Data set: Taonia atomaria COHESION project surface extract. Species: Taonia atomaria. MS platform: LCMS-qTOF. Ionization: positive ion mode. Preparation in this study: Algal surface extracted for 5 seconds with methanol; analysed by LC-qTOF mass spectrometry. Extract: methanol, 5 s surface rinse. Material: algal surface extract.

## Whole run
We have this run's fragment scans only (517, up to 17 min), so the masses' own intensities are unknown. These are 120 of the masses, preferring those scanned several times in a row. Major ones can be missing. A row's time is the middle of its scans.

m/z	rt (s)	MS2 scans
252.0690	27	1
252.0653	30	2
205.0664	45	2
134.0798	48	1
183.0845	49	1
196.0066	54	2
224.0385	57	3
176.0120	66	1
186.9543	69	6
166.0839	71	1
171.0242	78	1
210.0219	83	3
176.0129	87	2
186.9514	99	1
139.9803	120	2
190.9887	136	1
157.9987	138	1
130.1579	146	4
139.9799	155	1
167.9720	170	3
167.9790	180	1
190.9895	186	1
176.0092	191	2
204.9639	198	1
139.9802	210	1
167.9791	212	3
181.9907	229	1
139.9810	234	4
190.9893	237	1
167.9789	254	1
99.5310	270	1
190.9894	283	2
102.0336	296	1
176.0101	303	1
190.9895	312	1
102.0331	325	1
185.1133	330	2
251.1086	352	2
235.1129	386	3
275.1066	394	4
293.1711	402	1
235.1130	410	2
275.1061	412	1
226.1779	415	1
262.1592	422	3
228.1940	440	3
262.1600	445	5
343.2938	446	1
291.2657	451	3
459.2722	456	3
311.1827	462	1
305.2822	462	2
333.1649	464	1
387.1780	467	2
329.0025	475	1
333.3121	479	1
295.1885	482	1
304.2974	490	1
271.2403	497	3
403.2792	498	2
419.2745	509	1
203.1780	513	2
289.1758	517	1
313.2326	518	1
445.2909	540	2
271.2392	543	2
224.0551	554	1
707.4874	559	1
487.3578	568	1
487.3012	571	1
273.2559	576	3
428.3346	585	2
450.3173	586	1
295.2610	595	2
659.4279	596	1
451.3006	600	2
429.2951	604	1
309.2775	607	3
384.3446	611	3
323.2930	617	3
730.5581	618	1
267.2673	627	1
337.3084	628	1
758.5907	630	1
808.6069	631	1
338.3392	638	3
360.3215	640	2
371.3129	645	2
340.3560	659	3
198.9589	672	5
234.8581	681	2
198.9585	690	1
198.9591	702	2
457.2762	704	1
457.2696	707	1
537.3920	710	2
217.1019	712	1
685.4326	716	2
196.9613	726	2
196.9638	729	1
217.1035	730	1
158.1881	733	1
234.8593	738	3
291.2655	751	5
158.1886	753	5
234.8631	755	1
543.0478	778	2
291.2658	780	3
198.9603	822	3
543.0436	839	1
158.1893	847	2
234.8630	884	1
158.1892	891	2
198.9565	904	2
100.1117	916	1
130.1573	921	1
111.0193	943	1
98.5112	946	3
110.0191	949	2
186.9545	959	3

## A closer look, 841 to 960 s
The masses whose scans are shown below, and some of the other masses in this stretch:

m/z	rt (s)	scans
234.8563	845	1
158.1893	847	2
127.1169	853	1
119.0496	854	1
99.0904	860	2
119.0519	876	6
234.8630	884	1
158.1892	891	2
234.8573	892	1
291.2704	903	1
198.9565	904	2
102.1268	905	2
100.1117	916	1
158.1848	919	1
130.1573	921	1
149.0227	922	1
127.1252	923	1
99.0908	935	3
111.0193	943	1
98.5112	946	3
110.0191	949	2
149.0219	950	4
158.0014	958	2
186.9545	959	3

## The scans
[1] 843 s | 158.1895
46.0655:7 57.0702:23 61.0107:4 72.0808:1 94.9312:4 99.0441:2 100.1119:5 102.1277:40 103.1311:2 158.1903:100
Likely formula C10H23N ([M+H]+, ion C10H24N+). (p = 0.89). Likely class: Organonitrogen compounds.
Peak assignments:
  46.0655 = C2H8N+
  57.0702 = C4H9+
  100.1119 = C6H14N+ (loss of C4H10)
  102.1277 = C6H16N+ (loss of C4H8)
  158.1903 = C10H24N+ (precursor)
Possible structures for C10H23N [M+H]+ (probability):
  N-butyl-N-ethylbutan-1-amine, CCCCN(CC)CCCC, p=0.08
  N,N-dipropylbutan-1-amine, CCCCN(CCC)CCC, p=0.06
  something else, p=0.86

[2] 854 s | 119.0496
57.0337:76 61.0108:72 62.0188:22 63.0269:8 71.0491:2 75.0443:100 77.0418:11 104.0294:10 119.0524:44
Likely formula C5H10OS ([M+H]+, ion C5H11OS+). (p = 0.86).
Peak assignments:
  57.0337 = C3H5O+ (loss of C2H6S)
  61.0108 = C2H5S+ (loss of C3H6O)
  63.0269 = C2H7S+ (loss of C3H4O)
  77.0418 = C3H9S+ (loss of C2H2O)
  119.0524 = C5H11OS+ (precursor)

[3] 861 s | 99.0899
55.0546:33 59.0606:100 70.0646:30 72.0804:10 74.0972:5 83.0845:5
Small ions: 72.0804 C4H10N+, 70.0646 C4H8N+. Often a marker: 70.0646 (proline immonium); isomers are possible. No confident formula. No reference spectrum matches.

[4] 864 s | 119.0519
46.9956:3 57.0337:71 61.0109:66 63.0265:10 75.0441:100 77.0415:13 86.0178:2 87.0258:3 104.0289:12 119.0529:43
Ion formula C5H11OS+; adduct and structure open. (p = 0.98). Likely class: Organooxygen compounds.
Peak assignments:
  57.0337 = C3H5O+ (loss of C2H6S)
  61.0109 = C2H5S+ (loss of C3H6O)
  63.0265 = C2H7S+ (loss of C3H4O)
  77.0415 = C3H9S+ (loss of C2H2O)
  119.0529 = C5H11OS+ (precursor)

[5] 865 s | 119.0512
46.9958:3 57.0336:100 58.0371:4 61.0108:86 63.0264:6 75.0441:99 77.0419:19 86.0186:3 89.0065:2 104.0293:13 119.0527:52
[M]+ of C5H11OS, probably dimethyl(2-oxopropyl)sulfanium, CC(=O)C[S+](C)C. (p = 0.75). Likely class: Organooxygen compounds.
Peak assignments:
  57.0336 = C3H5O+ (loss of C2H6S)
  61.0108 = C2H5S+ (loss of C3H6O)
  63.0264 = C2H7S+ (loss of C3H4O)
  77.0419 = C3H9S+ (loss of C2H2O)
  119.0527 = C5H11OS+ (precursor)
Possible structures for C5H11OS [M]+ (probability):
  dimethyl(2-oxopropyl)sulfanium, CC(=O)C[S+](C)C, p=0.75
  something else, p=0.25

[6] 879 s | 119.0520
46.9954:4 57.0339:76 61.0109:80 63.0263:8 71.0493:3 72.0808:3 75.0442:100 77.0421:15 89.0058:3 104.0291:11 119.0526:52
Ion formula C5H11OS+; adduct and structure open. (p = 0.98). Likely class: Organooxygen compounds.
Peak assignments:
  57.0339 = C3H5O+ (loss of C2H6S)
  61.0109 = C2H5S+ (loss of C3H6O)
  63.0263 = C2H7S+ (loss of C3H4O)
  77.0421 = C3H9S+ (loss of C2H2O)
  119.0526 = C5H11OS+ (precursor)

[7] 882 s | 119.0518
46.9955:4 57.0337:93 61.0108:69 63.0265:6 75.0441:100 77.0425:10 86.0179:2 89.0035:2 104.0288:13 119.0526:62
Ion formula C5H11OS+; adduct and structure open. (p = 0.98). Likely class: Organooxygen compounds.
Peak assignments:
  57.0337 = C3H5O+ (loss of C2H6S)
  61.0108 = C2H5S+ (loss of C3H6O)
  63.0265 = C2H7S+ (loss of C3H4O)
  77.0425 = C3H9S+ (loss of C2H2O)
  119.0526 = C5H11OS+ (precursor)

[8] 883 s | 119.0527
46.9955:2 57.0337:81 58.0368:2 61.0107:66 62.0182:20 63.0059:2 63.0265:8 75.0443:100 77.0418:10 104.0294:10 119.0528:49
Likely formula C5H10OS ([M+H]+, ion C5H11OS+). (p = 0.86).
Peak assignments:
  57.0337 = C3H5O+ (loss of C2H6S)
  61.0107 = C2H5S+ (loss of C3H6O)
  63.0265 = C2H7S+ (loss of C3H4O)
  77.0418 = C3H9S+ (loss of C2H2O)
  119.0528 = C5H11OS+ (precursor)

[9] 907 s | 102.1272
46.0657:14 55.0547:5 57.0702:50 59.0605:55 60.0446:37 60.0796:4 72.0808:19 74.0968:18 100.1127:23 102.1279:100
Likely formula C6H15N ([M+H]+, ion C6H16N+).

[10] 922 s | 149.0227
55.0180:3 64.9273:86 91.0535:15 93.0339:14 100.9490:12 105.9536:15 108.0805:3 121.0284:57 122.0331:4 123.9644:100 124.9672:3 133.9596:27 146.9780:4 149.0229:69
Ion formula C8H5O3+; adduct and structure open. Much of the strong signal is not assigned to this ion.

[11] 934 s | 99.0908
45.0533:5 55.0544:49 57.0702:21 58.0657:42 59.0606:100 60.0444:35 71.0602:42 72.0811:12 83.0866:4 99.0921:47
Ion formula C5H11N2+; adduct and structure open. This scan alone may not settle the call. (p = 0.96).
Peak assignments:
  55.0544 = C4H7+ (loss of CH4N2)
  57.0702 = C4H9+ (loss of CH2N2)
  58.0657 = C3H8N+ (loss of C2H3N)
  59.0606 = C2H7N2+ (loss of C3H4)
  71.0602 = C3H7N2+ (loss of C2H4)
  72.0811 = C4H10N+ (loss of HCN)
  99.0921 = C5H11N2+ (precursor)

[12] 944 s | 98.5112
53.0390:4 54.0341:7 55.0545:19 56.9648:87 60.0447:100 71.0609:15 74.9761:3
No confident formula. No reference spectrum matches.

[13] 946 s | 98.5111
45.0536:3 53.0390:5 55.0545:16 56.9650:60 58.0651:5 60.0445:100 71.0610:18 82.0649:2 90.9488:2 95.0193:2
No confident formula. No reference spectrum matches.

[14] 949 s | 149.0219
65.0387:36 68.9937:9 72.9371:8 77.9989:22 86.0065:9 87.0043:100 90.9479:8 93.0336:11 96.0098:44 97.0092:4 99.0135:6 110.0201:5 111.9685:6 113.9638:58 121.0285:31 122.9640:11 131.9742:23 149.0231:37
Best ion formula, uncertain: C8H5O3+. Much of the strong signal is not assigned to this ion.

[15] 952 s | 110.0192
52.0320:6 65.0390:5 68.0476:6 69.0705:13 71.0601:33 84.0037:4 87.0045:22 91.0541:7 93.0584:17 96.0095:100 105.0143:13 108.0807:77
Likely inorganic or metal-containing ion. This scan alone may not settle the call. (p = 0.90)

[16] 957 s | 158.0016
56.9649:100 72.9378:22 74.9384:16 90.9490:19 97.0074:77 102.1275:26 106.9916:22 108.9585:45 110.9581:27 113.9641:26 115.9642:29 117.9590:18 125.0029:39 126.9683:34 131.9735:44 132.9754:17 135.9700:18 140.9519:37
Likely inorganic or metal-containing ion. (p = 0.80)

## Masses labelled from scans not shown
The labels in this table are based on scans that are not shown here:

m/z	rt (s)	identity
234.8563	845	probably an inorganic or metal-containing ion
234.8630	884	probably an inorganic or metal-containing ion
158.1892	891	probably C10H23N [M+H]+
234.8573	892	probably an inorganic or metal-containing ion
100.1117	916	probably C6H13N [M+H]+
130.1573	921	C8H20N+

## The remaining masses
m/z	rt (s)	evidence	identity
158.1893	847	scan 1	probably C10H23N [M+H]+
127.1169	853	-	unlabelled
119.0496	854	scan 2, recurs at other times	probably C5H10OS [M+H]+ (perhaps background, or a peak's tail)
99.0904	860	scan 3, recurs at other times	unlabelled (perhaps background, or a peak's tail)
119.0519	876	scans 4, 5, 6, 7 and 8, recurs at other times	likely dimethyl(2-oxopropyl)sulfanium, C5H11OS [M]+ (perhaps background, or a peak's tail)
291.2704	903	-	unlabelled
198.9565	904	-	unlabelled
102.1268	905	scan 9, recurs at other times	probably C6H15N [M+H]+ (perhaps background, or a peak's tail)
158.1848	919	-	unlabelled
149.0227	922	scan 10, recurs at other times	probably C8H5O3+ (the spectrum may be mixed) (perhaps background, or a peak's tail)
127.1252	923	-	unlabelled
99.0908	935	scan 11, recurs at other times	probably C5H11N2+ (perhaps background, or a peak's tail)
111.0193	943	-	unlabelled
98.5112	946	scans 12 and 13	unlabelled
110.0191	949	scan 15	probably an inorganic or metal-containing ion
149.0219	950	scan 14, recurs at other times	tentatively C8H5O3+ (the spectrum may be mixed) (perhaps background, or a peak's tail)
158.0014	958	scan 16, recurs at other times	probably an inorganic or metal-containing ion (perhaps background, or a peak's tail)
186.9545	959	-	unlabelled